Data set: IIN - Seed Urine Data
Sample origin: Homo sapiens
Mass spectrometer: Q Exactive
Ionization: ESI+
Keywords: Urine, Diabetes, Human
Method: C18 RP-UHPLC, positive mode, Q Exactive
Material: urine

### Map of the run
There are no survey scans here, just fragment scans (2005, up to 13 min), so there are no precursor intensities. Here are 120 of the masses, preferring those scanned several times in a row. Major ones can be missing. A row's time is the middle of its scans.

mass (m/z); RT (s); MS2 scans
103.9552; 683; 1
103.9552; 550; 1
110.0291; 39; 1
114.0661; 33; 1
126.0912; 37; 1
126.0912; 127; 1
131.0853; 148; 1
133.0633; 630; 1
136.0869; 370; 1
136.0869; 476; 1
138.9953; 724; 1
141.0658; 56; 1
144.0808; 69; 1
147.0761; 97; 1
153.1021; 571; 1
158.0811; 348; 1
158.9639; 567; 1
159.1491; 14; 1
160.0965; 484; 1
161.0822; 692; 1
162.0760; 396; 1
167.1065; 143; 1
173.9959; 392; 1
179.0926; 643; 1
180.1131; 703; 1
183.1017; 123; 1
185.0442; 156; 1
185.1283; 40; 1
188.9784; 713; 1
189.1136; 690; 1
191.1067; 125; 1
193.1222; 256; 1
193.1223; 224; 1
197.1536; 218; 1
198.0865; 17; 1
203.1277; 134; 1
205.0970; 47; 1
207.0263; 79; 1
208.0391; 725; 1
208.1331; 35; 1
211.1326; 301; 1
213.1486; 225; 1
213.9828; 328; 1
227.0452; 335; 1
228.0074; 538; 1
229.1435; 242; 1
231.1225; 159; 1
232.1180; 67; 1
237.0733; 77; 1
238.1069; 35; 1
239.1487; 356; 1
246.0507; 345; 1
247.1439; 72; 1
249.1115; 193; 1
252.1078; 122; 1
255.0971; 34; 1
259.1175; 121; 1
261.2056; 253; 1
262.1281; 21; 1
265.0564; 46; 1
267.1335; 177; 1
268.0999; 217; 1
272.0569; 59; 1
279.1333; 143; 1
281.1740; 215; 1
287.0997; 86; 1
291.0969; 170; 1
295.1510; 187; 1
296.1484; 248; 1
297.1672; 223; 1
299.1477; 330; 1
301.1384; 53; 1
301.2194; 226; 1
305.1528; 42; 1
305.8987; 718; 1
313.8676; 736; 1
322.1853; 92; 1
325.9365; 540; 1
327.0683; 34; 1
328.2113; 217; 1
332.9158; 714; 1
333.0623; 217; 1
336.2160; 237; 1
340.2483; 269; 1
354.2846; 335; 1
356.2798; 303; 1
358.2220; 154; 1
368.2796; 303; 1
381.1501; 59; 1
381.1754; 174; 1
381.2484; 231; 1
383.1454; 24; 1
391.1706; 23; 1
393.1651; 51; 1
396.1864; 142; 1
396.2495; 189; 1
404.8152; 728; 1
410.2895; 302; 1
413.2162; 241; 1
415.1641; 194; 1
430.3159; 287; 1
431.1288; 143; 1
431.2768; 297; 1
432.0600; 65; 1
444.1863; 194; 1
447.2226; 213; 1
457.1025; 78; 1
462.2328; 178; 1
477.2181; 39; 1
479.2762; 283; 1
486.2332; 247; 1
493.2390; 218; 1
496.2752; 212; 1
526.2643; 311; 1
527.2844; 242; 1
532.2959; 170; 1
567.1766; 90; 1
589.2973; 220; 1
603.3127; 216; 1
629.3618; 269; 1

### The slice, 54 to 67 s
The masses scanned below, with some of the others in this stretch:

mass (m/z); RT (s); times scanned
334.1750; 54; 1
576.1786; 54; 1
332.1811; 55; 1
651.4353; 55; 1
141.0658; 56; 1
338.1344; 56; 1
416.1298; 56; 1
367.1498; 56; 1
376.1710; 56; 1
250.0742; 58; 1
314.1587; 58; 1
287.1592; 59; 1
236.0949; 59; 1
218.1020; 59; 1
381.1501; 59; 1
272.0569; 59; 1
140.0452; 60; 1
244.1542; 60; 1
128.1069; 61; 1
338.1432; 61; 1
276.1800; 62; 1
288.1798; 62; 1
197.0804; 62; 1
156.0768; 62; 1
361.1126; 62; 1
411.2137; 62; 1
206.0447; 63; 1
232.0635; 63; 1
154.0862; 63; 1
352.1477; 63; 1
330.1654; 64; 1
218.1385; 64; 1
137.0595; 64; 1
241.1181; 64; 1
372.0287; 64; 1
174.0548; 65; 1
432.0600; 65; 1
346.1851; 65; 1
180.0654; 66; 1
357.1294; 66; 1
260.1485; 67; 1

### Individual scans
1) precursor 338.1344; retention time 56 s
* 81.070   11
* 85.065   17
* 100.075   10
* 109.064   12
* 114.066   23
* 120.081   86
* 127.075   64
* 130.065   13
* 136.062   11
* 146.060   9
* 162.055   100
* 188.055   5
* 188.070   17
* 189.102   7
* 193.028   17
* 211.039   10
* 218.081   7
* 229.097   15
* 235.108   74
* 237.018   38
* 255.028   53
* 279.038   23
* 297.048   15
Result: Assigned product ions: 235.108 C12H15N2O3+, 162.055 C9H8NO2+, 120.081 C8H10N+. Ion C15H20N3O6+, likely [M+H]+ of C15H19N3O6; structure open. Estimated probability 0.97.
Possible structures for C15H19N3O6 [M+H]+ (probability): 9% Asp-Phe-Gly, NC(CC(=O)O)C(=O)NC(Cc1ccccc1)C(=O)NCC(=O)O; 4% NC(CC(=O)NC(Cc1ccccc1)C(=O)NCC(=O)O)C(=O)O (in silico); 87% none of these

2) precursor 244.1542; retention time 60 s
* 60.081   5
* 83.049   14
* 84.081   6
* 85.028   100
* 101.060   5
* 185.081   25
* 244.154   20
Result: Assigned product ions: 185.081 C9H13O4+, 85.028 C4H5O2+, 83.049 C5H7O+. Ion formula C12H22NO4+; adduct and structure open. Estimated probability 1.00. Class: Fatty Acyls.

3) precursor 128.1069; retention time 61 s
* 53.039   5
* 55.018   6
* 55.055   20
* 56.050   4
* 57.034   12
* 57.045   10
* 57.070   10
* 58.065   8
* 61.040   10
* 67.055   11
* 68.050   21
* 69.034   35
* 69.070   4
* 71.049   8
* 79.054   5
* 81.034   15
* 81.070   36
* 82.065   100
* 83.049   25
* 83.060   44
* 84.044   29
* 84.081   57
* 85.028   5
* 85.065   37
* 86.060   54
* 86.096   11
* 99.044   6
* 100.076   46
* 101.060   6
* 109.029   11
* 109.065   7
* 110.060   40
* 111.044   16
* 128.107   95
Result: Assigned ions: 86.060 C4H8NO+, 84.081 C5H10N+, 82.065 C5H8N+. Ion formula C7H14NO+; adduct and structure open. Estimated probability 0.99.

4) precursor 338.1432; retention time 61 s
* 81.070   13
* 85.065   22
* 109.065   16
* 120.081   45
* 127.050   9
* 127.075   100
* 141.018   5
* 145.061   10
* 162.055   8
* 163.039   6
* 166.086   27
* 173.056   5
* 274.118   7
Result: Fragment formulas: 166.086 C9H12NO2+, 127.075 C7H11O2+, 109.065 C7H9O+, 85.065 C5H9O+. Ion formula C13H24NO9+; adduct and structure open. Estimated probability 0.95.

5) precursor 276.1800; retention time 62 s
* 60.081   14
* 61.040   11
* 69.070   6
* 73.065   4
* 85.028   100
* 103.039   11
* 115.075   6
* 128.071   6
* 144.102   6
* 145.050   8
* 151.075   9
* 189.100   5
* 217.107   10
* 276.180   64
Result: Fragments: 103.039 C4H7O3+, 85.028 C4H5O2+, 60.081 C3H10N+. Lipid: CAR 6:0;O (C13H25NO5, [M+H]+).

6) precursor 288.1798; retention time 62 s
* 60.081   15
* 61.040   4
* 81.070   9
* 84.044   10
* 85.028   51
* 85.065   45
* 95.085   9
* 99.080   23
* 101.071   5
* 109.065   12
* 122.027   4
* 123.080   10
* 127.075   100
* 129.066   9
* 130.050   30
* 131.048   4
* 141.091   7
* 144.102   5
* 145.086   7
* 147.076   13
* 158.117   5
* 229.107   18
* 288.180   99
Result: Peaks explained: 229.107 C11H17O5+, 130.050 C5H8NO3+, 127.075 C7H11O2+, 99.080 C6H11O+, 85.065 C5H9O+, 85.028 C4H5O2+. CAR 7:1;O, C14H25NO5, [M+H]+; acylcarnitine by its class-specific fragments.

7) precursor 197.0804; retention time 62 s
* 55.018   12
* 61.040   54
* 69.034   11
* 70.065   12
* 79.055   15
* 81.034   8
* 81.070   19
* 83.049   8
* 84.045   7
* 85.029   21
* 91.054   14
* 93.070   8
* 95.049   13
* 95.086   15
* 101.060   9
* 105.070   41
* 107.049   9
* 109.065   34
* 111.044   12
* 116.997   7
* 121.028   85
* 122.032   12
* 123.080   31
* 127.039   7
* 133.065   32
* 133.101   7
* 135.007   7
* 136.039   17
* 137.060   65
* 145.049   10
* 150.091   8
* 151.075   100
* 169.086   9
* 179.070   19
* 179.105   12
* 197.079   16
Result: Peaks explained: 151.075 C9H11O2+, 137.060 C8H9O2+, 121.028 C7H5O2+, 105.070 C8H9+. Ion C10H13O4+; neutral C10H12O4, RDBE 5; structure open.

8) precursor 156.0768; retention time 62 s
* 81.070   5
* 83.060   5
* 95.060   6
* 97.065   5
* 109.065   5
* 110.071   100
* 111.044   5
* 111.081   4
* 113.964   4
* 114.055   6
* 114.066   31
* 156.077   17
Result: Fragments: 114.066 C4H8N3O+, 114.055 C5H8NO2+, 110.071 C5H8N3+, 95.060 C5H7N2+. Ion C6H10N3O2+, likely [M+H]+ of C6H9N3O2; structure open. Estimated probability 0.98.
Possible structures for C6H9N3O2 [M+H]+ (probability): 48% histidine, NC(Cc1c[nH]cn1)C(=O)O; 52% none of these

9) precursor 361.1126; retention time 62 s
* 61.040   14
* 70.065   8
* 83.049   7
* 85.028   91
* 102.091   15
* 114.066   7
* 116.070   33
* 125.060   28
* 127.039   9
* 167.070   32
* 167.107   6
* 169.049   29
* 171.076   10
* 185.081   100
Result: Assigned product ions: 185.081 C9H13O4+, 169.049 C8H9O4+, 167.070 C9H11O3+, 85.028 C4H5O2+. Ion C15H21O10+, likely [M+H]+ of C15H20O10; structure open. Estimated probability 0.95.

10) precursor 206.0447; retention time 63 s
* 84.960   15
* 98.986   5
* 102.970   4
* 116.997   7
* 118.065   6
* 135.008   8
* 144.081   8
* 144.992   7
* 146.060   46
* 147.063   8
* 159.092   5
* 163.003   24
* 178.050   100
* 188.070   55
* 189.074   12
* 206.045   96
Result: Assigned product ions: 178.050 C9H8NO3+, 118.065 C8H8N+. Ion C10H8NO4+, likely [M+H]+ of C10H7NO4; structure open. Estimated probability 0.97.
Possible structures for C10H7NO4 [M+H]+ (probability): 22% xanthurenic acid, O=C(O)c1cc(O)c2cccc(O)c2n1; 4% 6-hydroxykynurenic acid, O=C(O)c1cc(=O)c2cc(O)ccc2[nH]1; 74% none of these

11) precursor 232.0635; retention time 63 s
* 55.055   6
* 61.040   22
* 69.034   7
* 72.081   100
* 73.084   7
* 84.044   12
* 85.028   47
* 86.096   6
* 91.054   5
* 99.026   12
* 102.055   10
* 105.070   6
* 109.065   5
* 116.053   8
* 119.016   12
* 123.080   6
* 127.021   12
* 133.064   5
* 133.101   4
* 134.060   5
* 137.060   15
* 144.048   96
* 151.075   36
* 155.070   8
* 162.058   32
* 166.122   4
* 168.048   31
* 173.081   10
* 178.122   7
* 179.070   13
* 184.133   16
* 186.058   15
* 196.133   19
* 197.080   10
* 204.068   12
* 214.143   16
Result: Assigned ions: 144.048 C6H10NOS+, 72.081 C4H10N+. Ion formula C9H14NO4S+; adduct and structure open. Estimated probability 0.93.
Possible structures for C9H15NO5S [M+H-H2O]+ (probability): 7% CC(=O)NC(CSCC(C)C(=O)O)C(=O)O; 3% CC(=O)NC(CSCCCC(=O)O)C(=O)O (in silico); 90% none of these

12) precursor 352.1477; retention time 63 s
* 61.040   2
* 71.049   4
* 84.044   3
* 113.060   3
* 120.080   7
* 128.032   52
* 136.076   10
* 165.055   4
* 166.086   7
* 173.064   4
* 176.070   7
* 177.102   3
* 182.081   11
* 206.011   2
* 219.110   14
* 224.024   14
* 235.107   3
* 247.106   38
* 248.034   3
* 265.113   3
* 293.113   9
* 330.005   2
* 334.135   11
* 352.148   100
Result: Fragment formulas: 293.113 C14H17N2O5+, 247.106 C11H16N2NaO3+, 219.110 C10H16N2NaO2+, 182.081 C9H12NO3+, 136.076 C8H10NO+, 128.032 C3H7NNaO3+. Ion C14H23N3NaO6+, likely [M+Na]+ of C14H23N3O6; structure open. Estimated probability 0.92.

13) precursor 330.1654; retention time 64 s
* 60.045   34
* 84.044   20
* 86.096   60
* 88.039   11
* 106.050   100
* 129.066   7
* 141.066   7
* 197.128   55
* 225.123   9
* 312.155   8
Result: Comes out with scan 12, and the two masses fit one molecule, C14H23N3O6, as [M+Na]+ there and [M+H]+ here. The ion is then C14H24N3O6+.
Possible structures (probability): 12% Glu-Leu-Ser, CC(C)CC(NC(=O)C(N)CCC(=O)O)C(=O)NC(CO)C(=O)O as [M+H-H2O]+; 7% CC(C)CC(NC(=O)C1CCC(=O)N1)C(=O)NC(CO)C(=O)O as [M+H]+ (in silico); 4% Glu-Ile-Ser, CCC(C)C(NC(=O)C(N)CCC(=O)O)C(=O)NC(CO)C(=O)O as [M+H-H2O]+; 77% none of these

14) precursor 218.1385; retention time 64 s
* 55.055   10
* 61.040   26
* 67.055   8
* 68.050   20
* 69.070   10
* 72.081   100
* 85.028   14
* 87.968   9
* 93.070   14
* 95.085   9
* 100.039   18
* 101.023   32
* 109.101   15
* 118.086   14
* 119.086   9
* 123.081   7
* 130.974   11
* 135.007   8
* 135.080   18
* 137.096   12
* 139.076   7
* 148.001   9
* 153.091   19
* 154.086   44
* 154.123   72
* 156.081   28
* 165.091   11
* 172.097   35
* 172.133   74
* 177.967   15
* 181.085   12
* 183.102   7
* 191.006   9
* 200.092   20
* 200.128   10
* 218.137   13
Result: Assigned product ions: 172.133 C9H18NO2+, 172.097 C8H14NO3+, 154.123 C9H16NO+, 154.086 C8H12NO2+, 101.023 C4H5O3+, 72.081 C4H10N+. Ion formula C10H20NO4+; adduct and structure open. Estimated probability 1.00.

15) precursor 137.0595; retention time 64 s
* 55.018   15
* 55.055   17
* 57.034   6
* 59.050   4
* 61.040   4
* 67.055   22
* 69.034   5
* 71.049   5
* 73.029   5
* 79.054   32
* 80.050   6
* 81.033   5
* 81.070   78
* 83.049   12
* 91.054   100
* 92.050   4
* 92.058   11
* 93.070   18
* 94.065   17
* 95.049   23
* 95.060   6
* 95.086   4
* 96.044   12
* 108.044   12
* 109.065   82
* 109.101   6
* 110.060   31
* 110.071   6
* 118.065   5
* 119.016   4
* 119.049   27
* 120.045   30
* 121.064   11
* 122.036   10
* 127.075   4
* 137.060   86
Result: Assigned ions: 119.049 C8H7O+, 109.065 C7H9O+, 95.049 C6H7O+, 91.054 C7H7+, 81.070 C6H9+, 79.054 C6H7+. Ion formula C8H9O2+; adduct and structure open. Estimated probability 1.00.

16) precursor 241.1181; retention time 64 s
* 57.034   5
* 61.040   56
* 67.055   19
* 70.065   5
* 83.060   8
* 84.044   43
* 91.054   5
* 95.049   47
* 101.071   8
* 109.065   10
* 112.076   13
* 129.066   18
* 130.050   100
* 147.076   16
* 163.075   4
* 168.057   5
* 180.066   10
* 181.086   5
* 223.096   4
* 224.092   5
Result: Fragments: 130.050 C5H8NO3+, 95.049 C6H7O+. C11H16N2O4, [M+H]+: CC=CC=CC(=O)NC(CCC(N)=O)C(=O)O or an isomer (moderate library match).

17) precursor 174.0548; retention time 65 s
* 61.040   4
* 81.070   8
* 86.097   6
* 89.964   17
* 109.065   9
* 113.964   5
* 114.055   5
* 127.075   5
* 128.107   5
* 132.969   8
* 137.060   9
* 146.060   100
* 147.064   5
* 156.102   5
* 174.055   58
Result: Ion C10H8NO2+, likely [M+H]+ of C10H7NO2; structure open. Estimated probability 0.98.
Possible structures for C10H7NO2 [M+H]+ (probability): 21% 2-quinolinecarboxylic acid, O=C(O)c1ccc2ccccc2n1; 79% none of these

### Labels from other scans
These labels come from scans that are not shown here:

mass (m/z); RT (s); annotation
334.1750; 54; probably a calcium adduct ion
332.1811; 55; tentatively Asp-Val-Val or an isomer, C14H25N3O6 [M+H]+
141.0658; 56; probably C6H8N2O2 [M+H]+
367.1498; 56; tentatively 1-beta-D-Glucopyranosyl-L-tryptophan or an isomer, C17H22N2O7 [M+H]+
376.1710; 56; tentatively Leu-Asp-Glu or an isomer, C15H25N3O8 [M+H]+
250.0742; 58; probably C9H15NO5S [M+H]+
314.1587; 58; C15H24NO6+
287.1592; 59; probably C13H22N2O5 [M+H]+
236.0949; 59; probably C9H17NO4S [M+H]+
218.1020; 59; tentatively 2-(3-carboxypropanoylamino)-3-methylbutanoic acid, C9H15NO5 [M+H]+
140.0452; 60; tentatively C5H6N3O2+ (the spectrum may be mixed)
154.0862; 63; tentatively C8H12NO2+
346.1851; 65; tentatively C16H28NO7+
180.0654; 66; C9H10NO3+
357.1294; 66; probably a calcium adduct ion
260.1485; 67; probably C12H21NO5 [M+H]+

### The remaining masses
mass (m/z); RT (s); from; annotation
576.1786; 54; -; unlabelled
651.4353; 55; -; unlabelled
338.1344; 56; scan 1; probably C15H19N3O6 [M+H]+
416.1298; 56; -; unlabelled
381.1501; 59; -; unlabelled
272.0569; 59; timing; probably [M+Na]+ of the molecule that gives 250.0742 (C9H15NO5S)
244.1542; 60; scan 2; C12H22NO4+
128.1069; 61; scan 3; C7H14NO+
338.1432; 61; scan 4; C13H24NO9+
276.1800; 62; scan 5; CAR 6:0;O, C13H25NO5 [M+H]+
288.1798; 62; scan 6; CAR 7:1;O, C14H25NO5 [M+H]+
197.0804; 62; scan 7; C10H13O4+
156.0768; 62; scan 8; probably C6H9N3O2 [M+H]+
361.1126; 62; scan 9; probably C15H20O10 [M+H]+
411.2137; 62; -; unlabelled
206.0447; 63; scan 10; probably C10H7NO4 [M+H]+
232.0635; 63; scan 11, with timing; probably [M+H-H2O]+ of the molecule that gives 250.0742 (C9H15NO5S)
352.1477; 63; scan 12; probably C14H23N3O6 [M+Na]+
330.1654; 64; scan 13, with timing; probably [M+H]+ of the molecule that gives 352.1477 (C14H23N3O6)
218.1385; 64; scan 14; C10H20NO4+
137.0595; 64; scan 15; C8H9O2+
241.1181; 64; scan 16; tentatively CC=CC=CC(=O)NC(CCC(N)=O)C(=O)O or an isomer, C11H16N2O4 [M+H]+
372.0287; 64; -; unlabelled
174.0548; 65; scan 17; probably C10H7NO2 [M+H]+
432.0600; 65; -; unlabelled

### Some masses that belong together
- At 58 s, 3 masses probably come from one molecule, C9H15NO5S: 250.0742 [M+H]+, 272.0569 [M+Na]+ and 232.0635 [M+H-H2O]+.
- At 63 s, 2 masses probably come from one molecule, C14H23N3O6: 352.1477 [M+Na]+ and 330.1654 [M+H]+.